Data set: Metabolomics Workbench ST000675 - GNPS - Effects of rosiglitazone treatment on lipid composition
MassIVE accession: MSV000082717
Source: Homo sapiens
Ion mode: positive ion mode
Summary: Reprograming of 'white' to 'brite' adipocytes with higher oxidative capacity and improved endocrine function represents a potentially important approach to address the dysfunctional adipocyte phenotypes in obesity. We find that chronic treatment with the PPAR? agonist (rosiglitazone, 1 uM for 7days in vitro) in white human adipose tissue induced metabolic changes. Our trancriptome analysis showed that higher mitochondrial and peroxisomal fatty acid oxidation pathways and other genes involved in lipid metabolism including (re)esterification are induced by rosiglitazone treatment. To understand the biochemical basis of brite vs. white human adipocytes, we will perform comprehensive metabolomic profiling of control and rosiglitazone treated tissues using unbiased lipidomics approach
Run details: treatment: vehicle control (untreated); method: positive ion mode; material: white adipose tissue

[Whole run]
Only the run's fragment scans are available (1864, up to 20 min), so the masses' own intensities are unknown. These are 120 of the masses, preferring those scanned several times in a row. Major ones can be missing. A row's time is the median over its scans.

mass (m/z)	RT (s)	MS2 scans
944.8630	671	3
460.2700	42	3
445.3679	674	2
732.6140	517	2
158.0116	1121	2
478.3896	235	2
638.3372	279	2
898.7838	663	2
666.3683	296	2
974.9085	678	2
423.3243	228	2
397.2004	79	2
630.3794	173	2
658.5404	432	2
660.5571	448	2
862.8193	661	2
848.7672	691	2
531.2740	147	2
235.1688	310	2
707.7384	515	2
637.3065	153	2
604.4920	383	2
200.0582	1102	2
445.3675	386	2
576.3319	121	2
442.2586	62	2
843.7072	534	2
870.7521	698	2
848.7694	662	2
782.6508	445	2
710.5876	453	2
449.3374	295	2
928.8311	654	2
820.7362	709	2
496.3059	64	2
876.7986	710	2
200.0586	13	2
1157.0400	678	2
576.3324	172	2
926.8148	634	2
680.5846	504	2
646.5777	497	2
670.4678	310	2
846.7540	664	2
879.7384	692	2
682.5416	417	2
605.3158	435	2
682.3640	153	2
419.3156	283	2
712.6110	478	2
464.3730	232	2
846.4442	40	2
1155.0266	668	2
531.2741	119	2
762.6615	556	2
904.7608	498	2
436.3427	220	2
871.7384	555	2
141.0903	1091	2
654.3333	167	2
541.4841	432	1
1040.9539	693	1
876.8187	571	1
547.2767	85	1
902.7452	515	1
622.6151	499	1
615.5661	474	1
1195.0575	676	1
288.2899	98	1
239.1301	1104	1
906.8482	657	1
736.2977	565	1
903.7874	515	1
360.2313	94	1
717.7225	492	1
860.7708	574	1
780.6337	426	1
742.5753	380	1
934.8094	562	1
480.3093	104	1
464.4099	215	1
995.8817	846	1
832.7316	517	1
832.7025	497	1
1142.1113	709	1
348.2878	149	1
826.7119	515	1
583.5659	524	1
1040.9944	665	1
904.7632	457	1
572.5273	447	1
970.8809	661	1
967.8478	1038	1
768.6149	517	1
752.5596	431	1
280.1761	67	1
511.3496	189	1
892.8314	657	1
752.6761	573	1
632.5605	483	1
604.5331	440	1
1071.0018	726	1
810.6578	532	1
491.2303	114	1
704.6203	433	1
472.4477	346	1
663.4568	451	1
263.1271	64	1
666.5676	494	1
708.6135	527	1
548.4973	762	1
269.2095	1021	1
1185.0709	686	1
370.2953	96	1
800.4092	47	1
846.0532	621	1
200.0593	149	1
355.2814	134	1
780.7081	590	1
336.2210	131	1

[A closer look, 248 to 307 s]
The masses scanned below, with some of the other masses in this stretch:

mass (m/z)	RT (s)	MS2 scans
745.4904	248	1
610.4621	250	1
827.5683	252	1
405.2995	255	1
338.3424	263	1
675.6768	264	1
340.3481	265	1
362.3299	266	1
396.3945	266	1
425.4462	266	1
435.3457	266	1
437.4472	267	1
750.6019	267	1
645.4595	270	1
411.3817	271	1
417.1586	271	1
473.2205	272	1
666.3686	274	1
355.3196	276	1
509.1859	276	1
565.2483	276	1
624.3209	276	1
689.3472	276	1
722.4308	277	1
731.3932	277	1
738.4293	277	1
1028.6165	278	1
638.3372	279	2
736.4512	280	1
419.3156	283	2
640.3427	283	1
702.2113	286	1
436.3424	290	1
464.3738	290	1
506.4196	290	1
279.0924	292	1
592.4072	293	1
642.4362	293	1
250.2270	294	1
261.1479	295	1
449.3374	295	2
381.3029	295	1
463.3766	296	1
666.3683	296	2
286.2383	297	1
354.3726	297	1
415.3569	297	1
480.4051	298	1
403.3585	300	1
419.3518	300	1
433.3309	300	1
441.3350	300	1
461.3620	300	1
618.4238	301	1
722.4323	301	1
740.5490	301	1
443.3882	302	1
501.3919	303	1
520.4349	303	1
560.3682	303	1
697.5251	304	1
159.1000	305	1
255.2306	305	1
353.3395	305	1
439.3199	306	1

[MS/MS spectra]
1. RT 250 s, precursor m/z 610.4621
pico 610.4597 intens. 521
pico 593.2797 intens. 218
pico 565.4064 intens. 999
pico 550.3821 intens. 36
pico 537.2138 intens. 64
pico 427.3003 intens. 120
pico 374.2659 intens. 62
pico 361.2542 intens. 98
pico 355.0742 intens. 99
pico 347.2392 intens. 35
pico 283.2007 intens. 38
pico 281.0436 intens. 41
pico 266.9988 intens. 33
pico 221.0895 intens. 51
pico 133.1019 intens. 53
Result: Precursor loses C2H7N to 565.4064. By mass alone: 133.1019 C10H13+. Formula: undetermined. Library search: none.

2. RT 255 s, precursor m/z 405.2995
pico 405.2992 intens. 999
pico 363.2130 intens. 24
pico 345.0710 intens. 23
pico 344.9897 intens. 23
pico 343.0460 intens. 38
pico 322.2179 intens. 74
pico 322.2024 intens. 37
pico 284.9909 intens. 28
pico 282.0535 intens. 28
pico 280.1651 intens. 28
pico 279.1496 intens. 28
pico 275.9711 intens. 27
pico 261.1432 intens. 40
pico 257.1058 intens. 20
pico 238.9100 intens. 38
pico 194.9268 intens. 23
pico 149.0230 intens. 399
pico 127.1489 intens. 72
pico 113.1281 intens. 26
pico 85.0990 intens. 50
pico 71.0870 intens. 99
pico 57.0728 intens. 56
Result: Likely formula C25H40O4 ([M+H]+, ion C25H41O4+).
Chance of each structure for C25H40O4 [M+H]+: 6% 2-(15-methylhexadecoxycarbonyl)benzoic acid, CC(C)CCCCCCCCCCCCCCOC(=O)c1ccccc1C(=O)O; 5% 2-(14-methylhexadecoxycarbonyl)benzoic acid, CCC(C)CCCCCCCCCCCCCOC(=O)c1ccccc1C(=O)O; 5% CC(C)CCCCCCOC(=O)c1ccccc1C(=O)OCCCCCC(C)C; 4% 2-(15-methylhexadecan-3-yloxycarbonyl)benzoic acid, CCC(CCCCCCCCCCCC(C)C)OC(=O)c1ccccc1C(=O)O; 80% none of these
Peak assignments: 127.1489 C9H19+; 149.0230 C8H5O3+; 405.2992 C25H41O4+ (precursor)

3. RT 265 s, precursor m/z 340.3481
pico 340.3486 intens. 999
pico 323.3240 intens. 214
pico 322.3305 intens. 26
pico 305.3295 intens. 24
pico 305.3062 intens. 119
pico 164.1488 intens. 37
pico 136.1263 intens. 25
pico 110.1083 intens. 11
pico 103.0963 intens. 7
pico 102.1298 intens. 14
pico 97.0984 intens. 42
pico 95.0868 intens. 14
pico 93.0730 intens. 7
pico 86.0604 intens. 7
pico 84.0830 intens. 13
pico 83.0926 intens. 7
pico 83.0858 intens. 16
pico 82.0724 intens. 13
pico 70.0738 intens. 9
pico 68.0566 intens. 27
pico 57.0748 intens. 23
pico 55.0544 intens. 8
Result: The ion is C22H44NO+. The selected precursor is its M+2 isotope peak.

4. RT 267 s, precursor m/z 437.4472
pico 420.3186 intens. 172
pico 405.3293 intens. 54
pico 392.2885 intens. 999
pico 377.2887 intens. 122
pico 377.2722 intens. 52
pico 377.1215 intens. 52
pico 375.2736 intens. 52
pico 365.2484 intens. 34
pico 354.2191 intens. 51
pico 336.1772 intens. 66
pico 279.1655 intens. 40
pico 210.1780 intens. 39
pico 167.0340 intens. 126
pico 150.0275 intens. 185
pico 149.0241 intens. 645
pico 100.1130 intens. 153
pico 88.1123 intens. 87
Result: By mass alone: 100.1130 C6H14N+, 88.1123 C5H14N+. Formula: undetermined. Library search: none.

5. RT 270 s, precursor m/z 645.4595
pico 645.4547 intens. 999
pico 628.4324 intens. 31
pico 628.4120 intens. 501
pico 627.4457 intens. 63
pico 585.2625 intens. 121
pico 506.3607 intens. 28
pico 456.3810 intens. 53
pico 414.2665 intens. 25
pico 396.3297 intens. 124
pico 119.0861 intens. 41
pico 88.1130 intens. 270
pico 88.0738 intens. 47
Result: By mass alone: 119.0861 C9H11+, 88.1130 C5H14N+. Formula: undetermined. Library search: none.

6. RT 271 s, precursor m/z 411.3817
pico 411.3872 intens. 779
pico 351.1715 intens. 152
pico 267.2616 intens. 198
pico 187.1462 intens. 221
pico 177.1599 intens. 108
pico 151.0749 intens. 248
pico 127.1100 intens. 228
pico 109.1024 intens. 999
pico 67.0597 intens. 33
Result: Ion formula probably C26H51O3+. A better scan would help confirm this.

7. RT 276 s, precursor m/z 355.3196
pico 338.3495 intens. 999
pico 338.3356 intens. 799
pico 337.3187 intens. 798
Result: Ion formula probably C22H43O3+. This ion alone may not settle the call.

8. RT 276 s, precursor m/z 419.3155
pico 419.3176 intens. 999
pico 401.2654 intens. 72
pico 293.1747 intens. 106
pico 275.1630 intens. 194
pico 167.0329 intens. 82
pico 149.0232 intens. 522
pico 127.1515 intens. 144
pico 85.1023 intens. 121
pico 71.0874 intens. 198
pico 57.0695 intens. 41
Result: [M+H]+ of C26H42O4; probably Diisononyl phthalate, CC(C)CCCCCCOC(=O)c1ccccc1C(=O)OCCCCCCC(C)C or a near isomer.
Peak assignments: 57.0695 C4H9+; 85.1023 C6H13+; 149.0232 C8H5O3+; 167.0329 C8H7O4+; 275.1630 C17H23O3+; 293.1747 C17H25O4+; 419.3176 C26H43O4+ (precursor)

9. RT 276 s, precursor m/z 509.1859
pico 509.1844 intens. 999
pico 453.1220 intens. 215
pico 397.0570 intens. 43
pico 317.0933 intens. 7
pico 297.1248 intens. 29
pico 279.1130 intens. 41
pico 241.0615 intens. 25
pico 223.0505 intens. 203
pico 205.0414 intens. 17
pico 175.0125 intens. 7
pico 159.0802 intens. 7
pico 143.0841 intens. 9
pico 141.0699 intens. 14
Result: Reads as metal adduct ion.

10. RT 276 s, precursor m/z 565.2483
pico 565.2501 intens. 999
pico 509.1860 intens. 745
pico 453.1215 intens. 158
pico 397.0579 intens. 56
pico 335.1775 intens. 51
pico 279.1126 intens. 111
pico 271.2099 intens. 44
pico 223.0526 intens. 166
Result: Ion formula probably C29H43O7P2+.
Peak assignments: 223.0526 C11H12O3P+; 397.0579 C17H19O7P2+; 453.1215 C21H27O7P2+; 509.1860 C25H35O7P2+ loss of C4H8; 565.2501 C29H43O7P2+ (precursor)

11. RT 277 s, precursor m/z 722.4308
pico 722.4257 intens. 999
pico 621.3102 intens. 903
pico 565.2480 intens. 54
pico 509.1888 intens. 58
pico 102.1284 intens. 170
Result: By mass alone: 102.1284 C6H16N+. Tentative formulas, best first: C35H64NO14+ 0.18. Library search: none.

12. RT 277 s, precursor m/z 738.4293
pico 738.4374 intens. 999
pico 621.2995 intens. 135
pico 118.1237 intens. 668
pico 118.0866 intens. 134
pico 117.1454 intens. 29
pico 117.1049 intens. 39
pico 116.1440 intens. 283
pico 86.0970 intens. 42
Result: By mass alone: 118.1237 C6H16NO+, 118.0866 C5H12NO2+, 116.1440 C7H18N+, 86.0970 C5H12N+. Formula: undetermined. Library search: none.

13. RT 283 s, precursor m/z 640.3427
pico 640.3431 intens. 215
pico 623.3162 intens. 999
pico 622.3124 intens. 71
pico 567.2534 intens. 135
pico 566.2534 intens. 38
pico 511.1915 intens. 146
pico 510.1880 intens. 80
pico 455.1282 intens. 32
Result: Precursor loses NH3 to 623.3162. Tentative formulas, best first: C31H50N3O11+ 0.23. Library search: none.

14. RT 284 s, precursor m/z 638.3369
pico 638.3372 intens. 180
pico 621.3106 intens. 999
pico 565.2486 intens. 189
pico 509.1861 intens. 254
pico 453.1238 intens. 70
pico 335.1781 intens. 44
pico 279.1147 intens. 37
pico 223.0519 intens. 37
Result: Ion formula probably C33H54NO7P2+.
Chance of each structure for C33H50O7P2 [M+NH4]+: 37% CC(C)(C)c1ccc(OP2OCC3(CO2)COP(=O)(Oc2ccc(C(C)(C)C)cc2C(C)(C)C)OC3)c(C(C)(C)C)c1; 63% none of these
Peak assignments: 453.1238 C21H27O7P2+; 509.1861 C25H35O7P2+; 565.2486 C29H43O7P2+ loss of C4H11N; 621.3106 C33H51O7P2+ loss of NH3; 638.3372 C33H54NO7P2+ (precursor)

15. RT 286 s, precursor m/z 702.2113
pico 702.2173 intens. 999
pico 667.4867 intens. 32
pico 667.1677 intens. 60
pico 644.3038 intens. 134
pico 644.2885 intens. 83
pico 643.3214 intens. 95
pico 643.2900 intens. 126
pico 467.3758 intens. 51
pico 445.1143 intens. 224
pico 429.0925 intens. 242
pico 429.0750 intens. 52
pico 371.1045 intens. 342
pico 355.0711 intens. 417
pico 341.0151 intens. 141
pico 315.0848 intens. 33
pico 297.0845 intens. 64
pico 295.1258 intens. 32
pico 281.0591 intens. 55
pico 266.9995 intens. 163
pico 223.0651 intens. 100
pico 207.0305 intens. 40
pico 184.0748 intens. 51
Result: Reads as siloxane background ion.

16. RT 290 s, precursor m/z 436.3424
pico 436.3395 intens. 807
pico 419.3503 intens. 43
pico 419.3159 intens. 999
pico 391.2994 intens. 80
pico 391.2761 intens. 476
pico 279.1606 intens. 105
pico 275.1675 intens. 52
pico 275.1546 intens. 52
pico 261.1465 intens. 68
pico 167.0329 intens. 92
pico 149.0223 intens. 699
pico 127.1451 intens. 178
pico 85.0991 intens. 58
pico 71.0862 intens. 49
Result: [M+NH4]+ of C26H42O4; probably Diisononyl phthalate, CC(C)CCCCCCOC(=O)c1ccccc1C(=O)OCCCCCCC(C)C or a near isomer. Likely class: Benzene and substituted derivatives.
Peak assignments: 71.0862 C5H11+; 149.0223 C8H5O3+; 167.0329 C8H7O4+; 279.1606 C16H23O4+; 419.3159 C26H43O4+ loss of NH3; 436.3395 C26H46NO4+ (precursor)

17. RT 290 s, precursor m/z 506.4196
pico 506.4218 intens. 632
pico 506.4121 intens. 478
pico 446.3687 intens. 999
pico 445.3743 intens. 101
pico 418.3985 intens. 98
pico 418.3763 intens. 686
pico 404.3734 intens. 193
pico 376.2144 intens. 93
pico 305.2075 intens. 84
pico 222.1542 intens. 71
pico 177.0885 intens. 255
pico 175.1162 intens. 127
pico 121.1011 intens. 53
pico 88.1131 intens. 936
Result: By mass alone: 121.1011 C9H13+, 88.1131 C5H14N+. Formula: undetermined. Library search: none.

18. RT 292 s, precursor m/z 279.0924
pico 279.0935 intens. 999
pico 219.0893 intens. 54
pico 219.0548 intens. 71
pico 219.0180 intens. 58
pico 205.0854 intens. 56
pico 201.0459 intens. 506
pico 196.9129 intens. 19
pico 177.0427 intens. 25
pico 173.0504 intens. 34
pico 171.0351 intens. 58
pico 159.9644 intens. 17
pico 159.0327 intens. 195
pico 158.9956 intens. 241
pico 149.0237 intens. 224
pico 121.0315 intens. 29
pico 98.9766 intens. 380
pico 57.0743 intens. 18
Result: [M+H]+ of C18H15OP: Triphenylphosphine oxide, O=P(c1ccccc1)(c1ccccc1)c1ccccc1, or an isomer much like it.

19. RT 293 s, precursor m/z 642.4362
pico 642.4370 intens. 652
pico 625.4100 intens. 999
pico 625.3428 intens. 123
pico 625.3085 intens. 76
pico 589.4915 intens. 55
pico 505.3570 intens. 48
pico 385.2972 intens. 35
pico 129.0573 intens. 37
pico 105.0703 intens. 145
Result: Precursor loses NH3 to 625.4100. By mass alone: 105.0703 C8H9+. Formula: undetermined. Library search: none.

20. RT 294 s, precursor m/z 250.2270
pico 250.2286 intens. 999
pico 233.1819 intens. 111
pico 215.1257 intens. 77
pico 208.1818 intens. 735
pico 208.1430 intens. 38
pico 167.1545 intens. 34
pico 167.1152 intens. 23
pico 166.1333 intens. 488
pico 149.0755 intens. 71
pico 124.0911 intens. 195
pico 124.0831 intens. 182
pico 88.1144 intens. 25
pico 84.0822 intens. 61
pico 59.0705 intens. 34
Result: Likely formula C15H27N3 ([M+H]+, ion C15H28N3+). A better scan would help confirm this.
Peak assignments: 166.1333 C9H16N3+ loss of C6H12; 167.1545 C10H19N2+ loss of C5H9N; 208.1818 C12H22N3+ loss of C3H6; 250.2286 C15H28N3+ (precursor)

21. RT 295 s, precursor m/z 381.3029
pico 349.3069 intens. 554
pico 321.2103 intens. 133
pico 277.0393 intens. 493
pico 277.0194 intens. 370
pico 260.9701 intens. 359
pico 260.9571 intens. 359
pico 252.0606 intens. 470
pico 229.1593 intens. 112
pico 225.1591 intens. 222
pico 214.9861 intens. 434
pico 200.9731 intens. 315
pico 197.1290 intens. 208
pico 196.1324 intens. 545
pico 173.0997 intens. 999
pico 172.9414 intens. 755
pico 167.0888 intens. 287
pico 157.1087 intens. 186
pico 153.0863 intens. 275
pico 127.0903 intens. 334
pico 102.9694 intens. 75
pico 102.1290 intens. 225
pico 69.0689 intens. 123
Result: By mass alone: 69.0689 C5H9+. Formula: undetermined. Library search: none.

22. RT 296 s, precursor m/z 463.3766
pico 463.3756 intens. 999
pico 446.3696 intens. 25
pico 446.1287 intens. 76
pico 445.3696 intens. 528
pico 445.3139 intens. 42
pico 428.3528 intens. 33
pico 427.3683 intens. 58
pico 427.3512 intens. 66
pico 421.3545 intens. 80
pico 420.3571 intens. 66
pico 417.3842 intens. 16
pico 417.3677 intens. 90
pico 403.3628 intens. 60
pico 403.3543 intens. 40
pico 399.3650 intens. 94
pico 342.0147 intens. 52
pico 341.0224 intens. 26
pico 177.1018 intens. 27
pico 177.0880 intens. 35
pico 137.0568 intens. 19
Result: Likely formula C29H50O4 ([M+H]+, ion C29H51O4+). A better scan would help confirm this.
Chance of each structure for C29H50O4 [M+H]+: 11% CC1=C(C)C(=O)C2(CCC(C)(O)CCCC(C)CCCC(C)CCCC(C)C)OC2(C)C1=O; 10% Alpha-Tocospiro A, CC(=O)C1(O)C(C)=C(C)C(=O)C12CCC(C)(CCCC(C)CCCC(C)CCCC(C)C)O2; 10% CC1=C(CCC(C)(O)CCCC(C)CCCC(C)CCCC(C)C)C(=O)C2(C)OC2(C)C1=O; 5% CC(=O)C12OC(C)(CCCC(C)CCCC(C)CCCC(C)C)CCC1(O)C(=O)C(C)=C2C; 3% CC1=C2CCC(C)(CCCC(C)CCCC(C)CCCC(C)C)OC23OC3(C)C(C)(O)C1=O; 61% none of these
Peak assignments: 399.3650 C28H47O+ loss of CH2O2 + H2O; 420.3571 C27H48O3+•; 445.3696 C29H49O3+ loss of H2O; 463.3756 C29H51O4+ (precursor)

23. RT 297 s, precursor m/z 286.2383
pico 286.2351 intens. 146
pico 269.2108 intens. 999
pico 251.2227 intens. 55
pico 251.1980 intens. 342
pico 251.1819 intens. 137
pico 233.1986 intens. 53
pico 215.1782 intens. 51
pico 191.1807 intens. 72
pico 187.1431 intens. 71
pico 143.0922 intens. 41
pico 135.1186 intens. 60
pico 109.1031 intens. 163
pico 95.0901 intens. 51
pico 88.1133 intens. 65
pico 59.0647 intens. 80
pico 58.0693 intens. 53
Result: Ion formula probably C16H32NO3+.
Peak assignments: 88.1133 C5H14N+; 191.1807 C14H23+; 215.1782 C16H23+; 269.2108 C16H29O3+ loss of NH3; 286.2351 C16H32NO3+ (precursor)

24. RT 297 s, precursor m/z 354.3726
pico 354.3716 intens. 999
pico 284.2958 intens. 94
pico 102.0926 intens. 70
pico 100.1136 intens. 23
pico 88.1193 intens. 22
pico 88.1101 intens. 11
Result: The ion is C23H48NO+. A better scan would help confirm this.

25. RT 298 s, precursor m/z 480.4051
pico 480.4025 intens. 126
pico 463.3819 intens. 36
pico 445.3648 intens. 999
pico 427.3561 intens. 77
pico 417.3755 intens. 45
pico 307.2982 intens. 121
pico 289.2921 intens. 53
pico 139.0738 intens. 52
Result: Comes out with scan 22, and the two masses fit one molecule, C29H50O4, as [M+H]+ there and [M+NH4]+ here. So this ion is probably C29H54NO4+.
Chance of each structure for C29H50O4 [M+NH4]+: 19% Alpha-Tocospiro A, CC(=O)C1(O)C(C)=C(C)C(=O)C12CCC(C)(CCCC(C)CCCC(C)CCCC(C)C)O2; 12% CC1=C(C)C(=O)C2(CCC(C)(O)CCCC(C)CCCC(C)CCCC(C)C)OC2(C)C1=O; 7% CC(=O)C12OC(C)(CCCC(C)CCCC(C)CCCC(C)C)CCC1(O)C(=O)C(C)=C2C; 62% none of these
Peak assignments: 307.2982 C21H39O+; 417.3755 C28H49O2+ loss of CH5NO2; 427.3561 C29H47O2+ loss of 2 H2O + NH3; 445.3648 C29H49O3+ loss of H2O + NH3; 480.4025 C29H54NO4+ (precursor)

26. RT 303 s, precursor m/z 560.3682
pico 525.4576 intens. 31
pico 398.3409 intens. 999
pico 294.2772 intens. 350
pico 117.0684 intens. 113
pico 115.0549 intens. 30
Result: Tentative formulas, best first: C27H56NNaO7P+ 0.69. If right, neutral C27H56NO7P, [M+Na]+. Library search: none.

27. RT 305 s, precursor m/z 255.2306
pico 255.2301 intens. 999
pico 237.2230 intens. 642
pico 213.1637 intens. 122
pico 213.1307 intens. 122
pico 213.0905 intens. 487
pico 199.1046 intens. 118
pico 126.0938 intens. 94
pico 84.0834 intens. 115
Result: Ion formula probably C16H31O2+.

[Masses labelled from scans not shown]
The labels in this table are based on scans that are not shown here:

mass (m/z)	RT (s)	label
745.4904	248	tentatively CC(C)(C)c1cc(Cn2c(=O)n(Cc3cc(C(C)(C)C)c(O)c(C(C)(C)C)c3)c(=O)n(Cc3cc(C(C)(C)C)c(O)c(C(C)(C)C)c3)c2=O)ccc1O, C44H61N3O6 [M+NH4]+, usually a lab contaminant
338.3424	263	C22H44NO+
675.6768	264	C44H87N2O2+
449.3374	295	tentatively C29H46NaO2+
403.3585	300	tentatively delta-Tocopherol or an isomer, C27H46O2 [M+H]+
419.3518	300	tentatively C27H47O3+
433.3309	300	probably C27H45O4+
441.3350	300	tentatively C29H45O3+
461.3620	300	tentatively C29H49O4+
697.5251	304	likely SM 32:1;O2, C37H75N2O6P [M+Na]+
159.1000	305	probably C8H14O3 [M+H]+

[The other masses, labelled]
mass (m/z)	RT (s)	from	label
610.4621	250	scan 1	unknown
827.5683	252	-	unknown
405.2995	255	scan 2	probably C25H40O4 [M+H]+
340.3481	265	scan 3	perhaps an isotope peak of C22H44NO+
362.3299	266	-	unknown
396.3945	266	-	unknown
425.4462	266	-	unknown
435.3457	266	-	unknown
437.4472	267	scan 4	unknown
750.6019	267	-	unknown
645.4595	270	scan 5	unknown
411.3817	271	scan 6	tentatively C26H51O3+
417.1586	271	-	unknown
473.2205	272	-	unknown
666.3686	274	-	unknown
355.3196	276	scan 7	tentatively C22H43O3+
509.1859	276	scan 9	probably a metal adduct ion
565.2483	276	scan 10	tentatively C29H43O7P2+
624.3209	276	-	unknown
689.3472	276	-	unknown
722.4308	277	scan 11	unknown
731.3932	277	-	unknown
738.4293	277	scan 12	unknown
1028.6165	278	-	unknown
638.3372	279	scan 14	tentatively C33H54NO7P2+
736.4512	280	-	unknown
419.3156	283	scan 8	likely Diisononyl phthalate or an isomer, C26H42O4 [M+H]+, usually a lab contaminant
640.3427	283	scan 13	unknown
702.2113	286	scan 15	probably a siloxane background ion
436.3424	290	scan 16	likely Diisononyl phthalate or an isomer, C26H42O4 [M+NH4]+, usually a lab contaminant
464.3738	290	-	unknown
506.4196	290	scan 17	unknown
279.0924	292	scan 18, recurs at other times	likely Triphenylphosphine oxide or an isomer, C18H15OP [M+H]+, usually a lab contaminant (perhaps background, or a peak's tail)
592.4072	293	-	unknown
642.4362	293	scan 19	unknown
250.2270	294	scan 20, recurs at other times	probably C15H27N3 [M+H]+ (perhaps background, or a peak's tail)
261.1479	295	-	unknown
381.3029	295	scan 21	unknown
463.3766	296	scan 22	probably C29H50O4 [M+H]+
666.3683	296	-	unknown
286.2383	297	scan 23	tentatively C16H32NO3+
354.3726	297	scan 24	probably C23H48NO+
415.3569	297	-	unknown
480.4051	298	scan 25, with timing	probably [M+NH4]+ of the molecule that gives 463.3766 (C29H50O4)
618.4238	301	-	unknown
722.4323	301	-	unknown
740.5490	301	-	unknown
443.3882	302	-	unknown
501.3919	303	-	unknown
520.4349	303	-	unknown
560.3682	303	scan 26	unknown
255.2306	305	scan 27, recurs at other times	tentatively C16H31O2+ (perhaps background, or a peak's tail)
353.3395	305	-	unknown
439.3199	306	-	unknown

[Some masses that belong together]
- At 296 s, 2 masses probably come from one molecule, C29H50O4: 463.3766 [M+H]+ and 480.4051 [M+NH4]+.